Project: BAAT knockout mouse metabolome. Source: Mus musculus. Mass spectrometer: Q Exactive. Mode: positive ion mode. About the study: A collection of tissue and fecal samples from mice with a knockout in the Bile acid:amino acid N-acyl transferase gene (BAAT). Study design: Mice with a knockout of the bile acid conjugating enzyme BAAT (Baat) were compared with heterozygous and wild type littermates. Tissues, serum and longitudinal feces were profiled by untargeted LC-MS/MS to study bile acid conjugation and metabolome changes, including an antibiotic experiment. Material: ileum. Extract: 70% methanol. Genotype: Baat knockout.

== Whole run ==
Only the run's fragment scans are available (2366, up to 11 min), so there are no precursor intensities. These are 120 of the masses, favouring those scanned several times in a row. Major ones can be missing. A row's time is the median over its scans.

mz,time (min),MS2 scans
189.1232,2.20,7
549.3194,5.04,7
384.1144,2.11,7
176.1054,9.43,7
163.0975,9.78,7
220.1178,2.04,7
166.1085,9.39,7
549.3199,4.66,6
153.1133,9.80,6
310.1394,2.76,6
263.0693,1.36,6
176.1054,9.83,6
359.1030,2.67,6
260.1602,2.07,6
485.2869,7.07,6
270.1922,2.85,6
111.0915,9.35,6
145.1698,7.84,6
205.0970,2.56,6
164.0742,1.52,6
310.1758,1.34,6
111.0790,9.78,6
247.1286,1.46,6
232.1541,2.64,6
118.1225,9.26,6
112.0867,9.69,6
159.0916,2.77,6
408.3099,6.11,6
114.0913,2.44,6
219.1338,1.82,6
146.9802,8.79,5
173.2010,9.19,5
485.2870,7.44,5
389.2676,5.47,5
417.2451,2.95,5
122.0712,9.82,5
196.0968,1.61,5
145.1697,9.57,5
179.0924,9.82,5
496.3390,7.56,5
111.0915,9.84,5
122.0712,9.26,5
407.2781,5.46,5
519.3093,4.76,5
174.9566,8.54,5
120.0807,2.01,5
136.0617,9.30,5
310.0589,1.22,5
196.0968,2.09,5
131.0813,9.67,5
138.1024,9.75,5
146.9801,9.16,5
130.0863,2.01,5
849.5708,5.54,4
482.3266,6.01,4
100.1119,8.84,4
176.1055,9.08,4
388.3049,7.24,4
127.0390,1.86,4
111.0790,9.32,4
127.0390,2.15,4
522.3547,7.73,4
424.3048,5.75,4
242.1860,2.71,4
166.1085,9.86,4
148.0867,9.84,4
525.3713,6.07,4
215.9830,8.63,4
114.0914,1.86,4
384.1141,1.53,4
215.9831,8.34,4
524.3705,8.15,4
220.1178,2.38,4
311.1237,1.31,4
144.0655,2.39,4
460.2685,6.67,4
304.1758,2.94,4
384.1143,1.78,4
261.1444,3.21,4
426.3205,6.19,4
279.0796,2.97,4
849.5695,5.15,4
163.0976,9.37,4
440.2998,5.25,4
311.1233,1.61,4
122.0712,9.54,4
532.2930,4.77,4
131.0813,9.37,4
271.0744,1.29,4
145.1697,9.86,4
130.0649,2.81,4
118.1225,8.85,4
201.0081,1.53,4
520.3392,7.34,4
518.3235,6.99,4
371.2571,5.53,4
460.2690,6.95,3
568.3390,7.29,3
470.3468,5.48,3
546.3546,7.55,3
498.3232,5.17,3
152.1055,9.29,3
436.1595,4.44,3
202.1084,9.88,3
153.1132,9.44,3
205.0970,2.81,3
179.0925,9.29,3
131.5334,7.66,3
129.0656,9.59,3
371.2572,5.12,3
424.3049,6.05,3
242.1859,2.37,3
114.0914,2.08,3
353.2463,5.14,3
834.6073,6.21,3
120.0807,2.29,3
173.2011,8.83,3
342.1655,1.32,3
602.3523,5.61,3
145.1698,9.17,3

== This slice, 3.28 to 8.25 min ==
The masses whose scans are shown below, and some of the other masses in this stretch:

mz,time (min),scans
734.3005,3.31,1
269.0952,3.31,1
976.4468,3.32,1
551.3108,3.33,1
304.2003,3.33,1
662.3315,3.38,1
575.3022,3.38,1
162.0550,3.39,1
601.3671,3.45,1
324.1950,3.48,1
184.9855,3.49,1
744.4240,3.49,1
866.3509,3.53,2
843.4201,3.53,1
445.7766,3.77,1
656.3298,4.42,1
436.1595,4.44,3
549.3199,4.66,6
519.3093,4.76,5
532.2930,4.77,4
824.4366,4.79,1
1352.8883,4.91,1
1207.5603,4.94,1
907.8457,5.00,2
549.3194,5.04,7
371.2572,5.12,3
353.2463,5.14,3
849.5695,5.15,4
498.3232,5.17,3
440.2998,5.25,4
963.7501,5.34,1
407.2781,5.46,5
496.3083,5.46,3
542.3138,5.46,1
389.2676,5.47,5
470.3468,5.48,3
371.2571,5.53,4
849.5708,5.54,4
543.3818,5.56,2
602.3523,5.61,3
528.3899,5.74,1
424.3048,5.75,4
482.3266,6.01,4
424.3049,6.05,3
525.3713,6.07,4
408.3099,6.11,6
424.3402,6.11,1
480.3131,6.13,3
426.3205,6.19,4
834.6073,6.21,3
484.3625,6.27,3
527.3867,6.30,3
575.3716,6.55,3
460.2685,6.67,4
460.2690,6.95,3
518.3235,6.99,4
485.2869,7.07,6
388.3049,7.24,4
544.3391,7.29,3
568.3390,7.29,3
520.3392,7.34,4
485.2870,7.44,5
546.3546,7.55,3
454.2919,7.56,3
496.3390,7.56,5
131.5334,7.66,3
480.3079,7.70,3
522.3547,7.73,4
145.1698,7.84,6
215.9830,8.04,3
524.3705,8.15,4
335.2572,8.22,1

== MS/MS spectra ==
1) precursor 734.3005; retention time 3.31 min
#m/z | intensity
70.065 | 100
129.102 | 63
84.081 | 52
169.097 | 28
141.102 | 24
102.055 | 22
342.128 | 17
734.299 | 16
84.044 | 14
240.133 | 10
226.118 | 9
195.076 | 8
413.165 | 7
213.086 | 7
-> Likely formula C29H47N7O13S ([M+H]+, ion C29H48N7O13S+). This scan alone may not settle the call. (p = 0.83).
Peak formulas, by exact mass:
70.065 C4H8N+
84.044 C4H6NO+
84.081 C5H10N+
102.055 C4H8NO2+
129.102 C6H13N2O+
141.102 C7H13N2O+
169.097 C8H13N2O2+
195.076 C9H11N2O3+
213.086 C9H13N2O4+
226.118 C10H16N3O3+
240.133 C11H18N3O3+
734.299 C29H48N7O13S+ precursor
Ranked candidates for C29H47N7O13S [M+H]+:
CSCCC(NC(=O)C(CC(=O)O)NC(=O)C1CCCN1C(=O)C(CCC(=O)O)NC(=O)C(CCCCN)NC(=O)C(N)CC(=O)O)C(=O)O (in silico) (0.08)
CSCCC(NC(=O)C(CC(=O)O)NC(=O)C1CCCN1C(=O)C(CCC(=O)O)NC(=O)C(CC(=O)O)NC(=O)C(N)CCCCN)C(=O)O (in silico) (0.03)
not listed (0.89)

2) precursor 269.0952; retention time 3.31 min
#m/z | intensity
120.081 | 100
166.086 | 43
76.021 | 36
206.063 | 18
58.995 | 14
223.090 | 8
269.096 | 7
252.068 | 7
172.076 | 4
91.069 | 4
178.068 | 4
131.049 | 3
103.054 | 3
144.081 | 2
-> Likely Cysteinyl-phenylalanine, NC(CS)C(=O)NC(Cc1ccccc1)C(=O)O or a close isomer (C12H16N2O3S, [M+H]+). (p = 0.78). Likely class: Carboxylic acids and derivatives.
Peak formulas, by exact mass:
58.995 C2H3S+
76.021 C2H6NS+
120.081 C8H10N+
166.086 C9H12NO2+
172.076 C11H10NO+
206.063 C11H12NOS+ loss of CH5NO2
223.090 C11H15N2OS+ loss of CH2O2
252.068 C12H14NO3S+ loss of NH3
269.096 C12H17N2O3S+ precursor

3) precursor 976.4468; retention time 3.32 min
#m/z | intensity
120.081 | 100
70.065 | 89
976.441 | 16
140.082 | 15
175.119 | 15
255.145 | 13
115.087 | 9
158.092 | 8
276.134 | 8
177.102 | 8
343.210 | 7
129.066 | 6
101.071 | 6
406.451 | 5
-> [M+H]+ of C41H61N13O15; a weak lead is CC(N)C(=O)NCC(=O)NC(Cc1ccccc1)C(=O)NC(C)C(=O)NCC(=O)NC(CC(=O)O)C(=O)NC(CC(=O)O)C(=O)NC(C)C(=O)N1CCCC1C(=O)NC(CCCN=C(N)N)C(=O)O or something close to it. (p = 0.51).
Peak formulas, by exact mass:
70.065 C4H8N+
101.071 C4H9N2O+
115.087 C5H11N2O+
120.081 C8H10N+
129.066 C5H9N2O2+
140.082 C6H10N3O+
158.092 C6H12N3O2+
175.119 C6H15N4O2+
177.102 C10H13N2O+
255.145 C11H19N4O3+
276.134 C14H18N3O3+
976.441 C41H62N13O15+ precursor
Ranked candidates for C41H61N13O15 [M+H]+:
CC(N)C(=O)NCC(=O)NC(Cc1ccccc1)C(=O)NC(C)C(=O)NCC(=O)NC(CC(=O)O)C(=O)NC(CC(=O)O)C(=O)NC(C)C(=O)N1CCCC1C(=O)NC(CCCN=C(N)N)C(=O)O (0.29)
not listed (0.71)

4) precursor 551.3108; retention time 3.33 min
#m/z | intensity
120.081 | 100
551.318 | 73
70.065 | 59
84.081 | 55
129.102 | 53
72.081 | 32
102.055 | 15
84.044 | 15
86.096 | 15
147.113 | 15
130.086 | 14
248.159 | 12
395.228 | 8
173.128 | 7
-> Low-mass fragments fit 173.128 C8H17N2O2+, 147.113 C6H15N2O2+, 130.086 C6H12NO2+, 129.102 C6H13N2O+, 120.081 C8H10N+, 102.055 C4H8NO2+, 86.096 C5H12N+, 84.081 C5H10N+, 84.044 C4H6NO+, 72.081 C4H10N+, 70.065 C4H8N+. Commonly read as 120.081 (phenylalanine immonium), 84.081 (lysine or pipecolate immonium), 70.065 (proline immonium), though other structures fit.

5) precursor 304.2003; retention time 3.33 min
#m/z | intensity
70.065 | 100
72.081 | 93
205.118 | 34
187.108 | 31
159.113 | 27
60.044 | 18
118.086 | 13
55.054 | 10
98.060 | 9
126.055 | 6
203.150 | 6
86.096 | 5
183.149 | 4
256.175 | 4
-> Low-mass fragments fit 159.113 C7H15N2O2+, 126.055 C6H8NO2+, 118.086 C5H12NO2+, 98.060 C5H8NO+, 86.096 C5H12N+, 72.081 C4H10N+, 70.065 C4H8N+, 60.044 C2H6NO+, 55.054 C4H7+. Commonly read as 70.065 (proline immonium), though other structures fit.

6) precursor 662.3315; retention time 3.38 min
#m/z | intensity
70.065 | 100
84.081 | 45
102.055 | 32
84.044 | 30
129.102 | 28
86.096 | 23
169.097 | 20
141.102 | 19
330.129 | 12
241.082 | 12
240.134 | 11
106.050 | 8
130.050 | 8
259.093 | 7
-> Likely formula C27H47N7O12 ([M+H]+, ion C27H48N7O12+). This scan alone may not settle the call. (p = 0.74).
Peak formulas, by exact mass:
70.065 C4H8N+
84.044 C4H6NO+
84.081 C5H10N+
86.096 C5H12N+
102.055 C4H8NO2+
106.050 C3H8NO3+
129.102 C6H13N2O+
130.050 C5H8NO3+
141.102 C7H13N2O+
169.097 C8H13N2O2+
240.134 C11H18N3O3+
241.082 C10H13N2O5+
330.129 C13H20N3O7+
Ranked candidates for C27H47N7O12 [M+H]+:
CC(C)C(NC(=O)C(CCC(=O)O)NC(=O)C(NC(=O)C(NC(=O)C(NC(=O)C(N)CC(N)=O)C(C)C)C(C)O)C(C)O)C(=O)O (in silico) (0.14)
not listed (0.86)

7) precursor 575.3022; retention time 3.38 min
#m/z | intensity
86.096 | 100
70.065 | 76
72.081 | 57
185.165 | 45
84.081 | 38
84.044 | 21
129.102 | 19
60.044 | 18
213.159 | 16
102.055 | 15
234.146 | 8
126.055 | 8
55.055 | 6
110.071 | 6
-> Ion formula probably C24H43N6O10+. This ion alone may not settle the call. (p = 0.69).
Peak formulas, by exact mass:
55.055 C4H7+
60.044 C2H6NO+
70.065 C4H8N+
72.081 C4H10N+
84.044 C4H6NO+
84.081 C5H10N+
86.096 C5H12N+
102.055 C4H8NO2+
110.071 C5H8N3+
126.055 C6H8NO2+
129.102 C6H13N2O+
185.165 C10H21N2O+
213.159 C11H21N2O2+

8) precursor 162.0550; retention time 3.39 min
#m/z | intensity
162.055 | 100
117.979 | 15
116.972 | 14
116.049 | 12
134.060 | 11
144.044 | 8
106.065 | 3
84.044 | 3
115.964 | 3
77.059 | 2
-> Likely formula C9H7NO2 ([M+H]+, ion C9H8NO2+).

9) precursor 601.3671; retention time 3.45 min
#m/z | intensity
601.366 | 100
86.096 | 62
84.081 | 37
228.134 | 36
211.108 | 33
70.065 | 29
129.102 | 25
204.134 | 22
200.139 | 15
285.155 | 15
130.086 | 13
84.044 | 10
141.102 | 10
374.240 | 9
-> Likely formula C26H48N8O8 ([M+H]+, ion C26H49N8O8+). (p = 0.85).
Peak formulas, by exact mass:
70.065 C4H8N+
84.044 C4H6NO+
84.081 C5H10N+
86.096 C5H12N+
129.102 C6H13N2O+
130.086 C6H12NO2+
141.102 C7H13N2O+
200.139 C9H18N3O2+
204.134 C8H18N3O3+
211.108 C10H15N2O3+
228.134 C10H18N3O3+
374.240 C16H32N5O5+
601.366 C26H49N8O8+ precursor

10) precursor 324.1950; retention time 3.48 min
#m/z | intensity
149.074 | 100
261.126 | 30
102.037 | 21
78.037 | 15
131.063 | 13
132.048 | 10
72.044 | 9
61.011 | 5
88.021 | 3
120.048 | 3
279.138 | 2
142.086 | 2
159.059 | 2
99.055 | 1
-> Candidate ion formulas, none certain: C13H30N3O4S+ 0.38. Low-mass fragments fit 72.044 C3H6NO+.

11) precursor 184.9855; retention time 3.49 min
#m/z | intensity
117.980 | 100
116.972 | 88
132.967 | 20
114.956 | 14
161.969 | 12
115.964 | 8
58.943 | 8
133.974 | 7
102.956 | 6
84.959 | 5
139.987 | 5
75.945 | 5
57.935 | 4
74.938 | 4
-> Reads as inorganic or metal-containing ion. (p = 0.80)

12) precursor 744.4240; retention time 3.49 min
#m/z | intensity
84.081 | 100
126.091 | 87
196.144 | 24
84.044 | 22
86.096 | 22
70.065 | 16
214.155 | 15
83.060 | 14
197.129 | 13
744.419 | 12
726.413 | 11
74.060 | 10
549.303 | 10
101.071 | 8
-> Ion formula probably C32H58N9O11+. (p = 0.55).
Peak formulas, by exact mass:
70.065 C4H8N+
74.060 C3H8NO+
83.060 C4H7N2+
84.044 C4H6NO+
84.081 C5H10N+
86.096 C5H12N+
101.071 C4H9N2O+
126.091 C7H12NO+
196.144 C10H18N3O+
197.129 C10H17N2O2+
214.155 C10H20N3O2+
726.413 C32H56N9O10+ loss of H2O
744.419 C32H58N9O11+ precursor

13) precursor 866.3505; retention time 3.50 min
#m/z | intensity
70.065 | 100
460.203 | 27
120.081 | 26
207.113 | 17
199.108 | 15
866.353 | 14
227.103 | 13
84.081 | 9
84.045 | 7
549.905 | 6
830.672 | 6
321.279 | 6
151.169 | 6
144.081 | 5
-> Ion formula probably C36H52N9O16+. (p = 0.89).
Peak formulas, by exact mass:
70.065 C4H8N+
84.045 C4H6NO+
84.081 C5H10N+
120.081 C8H10N+
144.081 C10H10N+
199.108 C9H15N2O3+
207.113 C11H15N2O2+
321.279 C21H37O2+
866.353 C36H52N9O16+ precursor
Ranked candidates for C36H51N9O16 [M+H]+:
CC(NC(=O)C(CO)NC(=O)CNC(=O)C(CCC(=O)O)NC(=O)C1CCCN1C(=O)C(CC(=O)O)NC(=O)CNC(=O)C(Cc1ccccc1)NC(=O)C(N)CO)C(=O)O (in silico) (0.16)
not listed (0.84)

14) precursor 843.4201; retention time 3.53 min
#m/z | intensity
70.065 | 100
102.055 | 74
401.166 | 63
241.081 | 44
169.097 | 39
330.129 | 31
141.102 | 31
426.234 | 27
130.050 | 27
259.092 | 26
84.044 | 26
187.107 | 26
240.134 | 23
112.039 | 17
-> Ion formula probably C35H59N10O14+. This ion alone may not settle the call. (p = 0.75).
Peak formulas, by exact mass:
70.065 C4H8N+
84.044 C4H6NO+
102.055 C4H8NO2+
112.039 C5H6NO2+
130.050 C5H8NO3+
141.102 C7H13N2O+
169.097 C8H13N2O2+
187.107 C8H15N2O3+
240.134 C11H18N3O3+
241.081 C10H13N2O5+
259.092 C10H15N2O6+

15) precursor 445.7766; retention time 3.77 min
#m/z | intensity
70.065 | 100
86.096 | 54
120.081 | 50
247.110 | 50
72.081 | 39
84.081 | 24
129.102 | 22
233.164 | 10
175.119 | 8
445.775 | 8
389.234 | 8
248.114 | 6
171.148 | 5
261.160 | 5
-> Low-mass fragments fit 129.102 C6H13N2O+, 120.081 C8H10N+, 86.096 C5H12N+, 84.081 C5H10N+, 72.081 C4H10N+, 70.065 C4H8N+. Commonly read as 120.081 (phenylalanine immonium), 86.096 (leucine or isoleucine immonium), 84.081 (lysine or pipecolate immonium), though other structures fit.

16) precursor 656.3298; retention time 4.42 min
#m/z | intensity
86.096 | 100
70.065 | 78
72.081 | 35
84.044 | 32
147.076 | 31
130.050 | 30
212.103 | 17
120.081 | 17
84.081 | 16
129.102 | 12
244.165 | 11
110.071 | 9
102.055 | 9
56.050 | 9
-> Low-mass fragments fit 147.076 C5H11N2O3+, 130.050 C5H8NO3+, 129.102 C6H13N2O+, 120.081 C8H10N+, 110.071 C5H8N3+, 102.055 C4H8NO2+, 86.096 C5H12N+, 84.081 C5H10N+, 84.044 C4H6NO+, 72.081 C4H10N+, 70.065 C4H8N+, 56.050 C3H6N+. Commonly read as 120.081 (phenylalanine immonium), 86.096 (leucine or isoleucine immonium), 84.081 (lysine or pipecolate immonium), though other structures fit.

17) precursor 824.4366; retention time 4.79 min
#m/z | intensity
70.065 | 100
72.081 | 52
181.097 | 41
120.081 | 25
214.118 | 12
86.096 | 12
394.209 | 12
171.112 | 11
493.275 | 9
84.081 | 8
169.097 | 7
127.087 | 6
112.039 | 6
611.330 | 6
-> Likely formula C41H58N8O10 ([M+H]+, ion C41H59N8O10+). The selected precursor is its M+1 isotope peak. (p = 0.75)

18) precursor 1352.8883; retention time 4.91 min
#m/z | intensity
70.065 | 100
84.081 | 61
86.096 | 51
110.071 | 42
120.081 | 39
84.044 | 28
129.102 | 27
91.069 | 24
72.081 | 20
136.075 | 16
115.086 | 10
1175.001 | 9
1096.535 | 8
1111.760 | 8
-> Low-mass fragments fit 136.075 C8H10NO+, 129.102 C6H13N2O+, 120.081 C8H10N+, 115.086 C5H11N2O+, 110.071 C5H8N3+, 86.096 C5H12N+, 84.081 C5H10N+, 84.044 C4H6NO+, 72.081 C4H10N+, 70.065 C4H8N+. Commonly read as 136.075 (tyrosine immonium), 120.081 (phenylalanine immonium), 110.071 (histidine immonium), though other structures fit.

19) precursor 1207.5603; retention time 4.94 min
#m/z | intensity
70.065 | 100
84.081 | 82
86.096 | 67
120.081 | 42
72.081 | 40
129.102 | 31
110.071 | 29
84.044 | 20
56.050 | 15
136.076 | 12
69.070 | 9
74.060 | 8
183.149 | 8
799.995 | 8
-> Low-mass fragments fit 136.076 C8H10NO+, 129.102 C6H13N2O+, 120.081 C8H10N+, 110.071 C5H8N3+, 86.096 C5H12N+, 84.081 C5H10N+, 84.044 C4H6NO+, 74.060 C3H8NO+, 72.081 C4H10N+, 70.065 C4H8N+, 69.070 C5H9+, 56.050 C3H6N+. Commonly read as 120.081 (phenylalanine immonium), 110.071 (histidine immonium), 86.096 (leucine or isoleucine immonium), though other structures fit.

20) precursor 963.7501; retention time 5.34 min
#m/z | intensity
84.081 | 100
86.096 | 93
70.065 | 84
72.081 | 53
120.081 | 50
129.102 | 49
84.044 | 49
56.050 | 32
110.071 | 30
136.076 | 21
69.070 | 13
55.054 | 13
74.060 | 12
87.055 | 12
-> Low-mass fragments fit 136.076 C8H10NO+, 129.102 C6H13N2O+, 120.081 C8H10N+, 110.071 C5H8N3+, 87.055 C3H7N2O+, 86.096 C5H12N+, 84.081 C5H10N+, 84.044 C4H6NO+, 74.060 C3H8NO+, 72.081 C4H10N+, 70.065 C4H8N+, 69.070 C5H9+, 56.050 C3H6N+, 55.054 C4H7+. Commonly read as 136.076 (tyrosine immonium), 120.081 (phenylalanine immonium), 110.071 (histidine immonium), though other structures fit.

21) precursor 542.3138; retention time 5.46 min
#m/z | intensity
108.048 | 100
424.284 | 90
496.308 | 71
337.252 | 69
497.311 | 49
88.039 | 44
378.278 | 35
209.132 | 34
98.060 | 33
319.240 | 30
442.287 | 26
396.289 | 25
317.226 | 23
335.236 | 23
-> Likely formula C28H47NO7S ([M+H]+, ion C28H48NO7S+). (p = 0.88).
Peak formulas, by exact mass:
88.039 C3H6NO2+
98.060 C5H8NO+
108.048 C3H10NOS+
209.132 C16H17+
378.278 C26H36NO+
396.289 C26H38NO2+
424.284 C27H38NO3+
496.308 C27H46NO5S+ loss of CH2O2

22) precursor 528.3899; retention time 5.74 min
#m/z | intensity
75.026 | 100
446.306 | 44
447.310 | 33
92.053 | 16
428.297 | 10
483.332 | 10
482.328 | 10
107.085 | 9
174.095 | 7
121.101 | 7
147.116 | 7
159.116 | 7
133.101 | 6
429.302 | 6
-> Ion formula probably C29H55N2O4S+. The selected precursor is its M+1 isotope peak. (p = 0.72)

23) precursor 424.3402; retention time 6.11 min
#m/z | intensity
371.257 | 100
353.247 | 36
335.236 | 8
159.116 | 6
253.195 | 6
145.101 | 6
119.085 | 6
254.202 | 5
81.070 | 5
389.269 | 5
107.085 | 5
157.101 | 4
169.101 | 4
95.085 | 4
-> Low-mass fragments fit 159.116 C12H15+, 145.101 C11H13+, 119.085 C9H11+, 81.070 C6H9+.

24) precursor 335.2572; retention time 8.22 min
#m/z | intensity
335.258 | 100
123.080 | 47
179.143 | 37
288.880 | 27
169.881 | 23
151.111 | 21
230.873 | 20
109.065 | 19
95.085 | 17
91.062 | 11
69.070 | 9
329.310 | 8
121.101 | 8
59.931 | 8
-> Ion formula probably C21H35O3+. (p = 0.86).
Peak formulas, by exact mass:
69.070 C5H9+
95.085 C7H11+
109.065 C7H9O+
121.101 C9H13+
123.080 C8H11O+
151.111 C10H15O+
179.143 C12H19O+
335.258 C21H35O3+ precursor

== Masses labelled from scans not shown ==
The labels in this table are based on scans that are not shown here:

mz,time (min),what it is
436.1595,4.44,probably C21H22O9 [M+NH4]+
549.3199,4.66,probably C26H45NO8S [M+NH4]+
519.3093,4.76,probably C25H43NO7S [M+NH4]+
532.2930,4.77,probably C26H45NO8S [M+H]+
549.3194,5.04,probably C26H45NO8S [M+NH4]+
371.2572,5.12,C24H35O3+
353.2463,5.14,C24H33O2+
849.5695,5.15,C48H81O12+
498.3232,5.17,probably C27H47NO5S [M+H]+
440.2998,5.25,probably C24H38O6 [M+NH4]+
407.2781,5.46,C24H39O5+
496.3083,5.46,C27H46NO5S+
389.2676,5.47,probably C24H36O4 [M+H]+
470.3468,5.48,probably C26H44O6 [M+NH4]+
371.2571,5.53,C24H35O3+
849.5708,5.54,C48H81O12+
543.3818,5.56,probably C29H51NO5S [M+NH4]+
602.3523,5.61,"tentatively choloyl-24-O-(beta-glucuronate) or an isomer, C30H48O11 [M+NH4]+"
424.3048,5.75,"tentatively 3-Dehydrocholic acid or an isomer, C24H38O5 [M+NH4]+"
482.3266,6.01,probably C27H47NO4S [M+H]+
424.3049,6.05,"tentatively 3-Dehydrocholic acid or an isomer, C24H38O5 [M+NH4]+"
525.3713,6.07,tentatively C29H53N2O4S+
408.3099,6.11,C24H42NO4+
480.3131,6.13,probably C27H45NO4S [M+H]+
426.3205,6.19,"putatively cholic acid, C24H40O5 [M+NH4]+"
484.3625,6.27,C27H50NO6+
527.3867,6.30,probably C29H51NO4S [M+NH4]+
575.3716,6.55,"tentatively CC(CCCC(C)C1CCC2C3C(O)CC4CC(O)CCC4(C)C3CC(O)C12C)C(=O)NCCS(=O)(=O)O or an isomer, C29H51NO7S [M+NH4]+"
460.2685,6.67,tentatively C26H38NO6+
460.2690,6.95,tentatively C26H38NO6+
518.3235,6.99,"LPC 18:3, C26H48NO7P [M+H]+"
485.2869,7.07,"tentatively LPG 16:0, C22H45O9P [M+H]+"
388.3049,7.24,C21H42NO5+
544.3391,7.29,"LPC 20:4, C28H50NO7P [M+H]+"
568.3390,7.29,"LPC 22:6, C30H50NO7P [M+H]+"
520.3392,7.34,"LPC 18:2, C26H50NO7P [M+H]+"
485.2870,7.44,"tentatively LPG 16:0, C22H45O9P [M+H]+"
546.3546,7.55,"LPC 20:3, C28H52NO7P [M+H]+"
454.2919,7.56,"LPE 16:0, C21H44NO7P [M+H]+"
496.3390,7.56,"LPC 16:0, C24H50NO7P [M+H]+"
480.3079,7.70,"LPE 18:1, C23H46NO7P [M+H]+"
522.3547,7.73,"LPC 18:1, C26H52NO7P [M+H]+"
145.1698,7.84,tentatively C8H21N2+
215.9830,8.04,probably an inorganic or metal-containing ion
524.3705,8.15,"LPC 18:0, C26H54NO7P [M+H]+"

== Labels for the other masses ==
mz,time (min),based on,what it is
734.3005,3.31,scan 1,probably C29H47N7O13S [M+H]+
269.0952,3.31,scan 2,"likely Cysteinyl-phenylalanine or an isomer, C12H16N2O3S [M+H]+"
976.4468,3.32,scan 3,"tentatively CC(N)C(=O)NCC(=O)NC(Cc1ccccc1)C(=O)NC(C)C(=O)NCC(=O)NC(CC(=O)O)C(=O)NC(CC(=O)O)C(=O)NC(C)C(=O)N1CCCC1C(=O)NC(CCCN=C(N)N)C(=O)O or an isomer, C41H61N13O15 [M+H]+"
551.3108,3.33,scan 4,no label
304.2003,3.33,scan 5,no label
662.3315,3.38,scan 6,probably C27H47N7O12 [M+H]+
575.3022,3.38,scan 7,tentatively C24H43N6O10+
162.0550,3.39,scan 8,probably C9H7NO2 [M+H]+
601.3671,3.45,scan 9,probably C26H48N8O8 [M+H]+
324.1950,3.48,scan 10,no label
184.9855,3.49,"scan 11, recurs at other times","probably an inorganic or metal-containing ion (perhaps background, or a peak's tail)"
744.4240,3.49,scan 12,tentatively C32H58N9O11+
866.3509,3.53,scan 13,tentatively C36H52N9O16+
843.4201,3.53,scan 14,tentatively C35H59N10O14+
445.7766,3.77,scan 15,no label
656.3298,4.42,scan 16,no label
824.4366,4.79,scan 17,perhaps an isotope peak of C41H59N8O10+
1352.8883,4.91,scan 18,no label
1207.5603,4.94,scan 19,no label
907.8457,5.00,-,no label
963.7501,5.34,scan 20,no label
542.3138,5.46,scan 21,probably C28H47NO7S [M+H]+
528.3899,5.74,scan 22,perhaps an isotope peak of C29H55N2O4S+
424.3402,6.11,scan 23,no label
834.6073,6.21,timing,probably [2M+NH4]+ of the molecule that gives 426.3205 (putatively cholic acid)
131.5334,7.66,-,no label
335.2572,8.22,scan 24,tentatively C21H35O3+

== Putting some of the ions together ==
- At 6.19 min, 2 masses probably come from one molecule, putatively cholic acid (C24H40O5): 426.3205 [M+NH4]+ and 834.6073 [2M+NH4]+.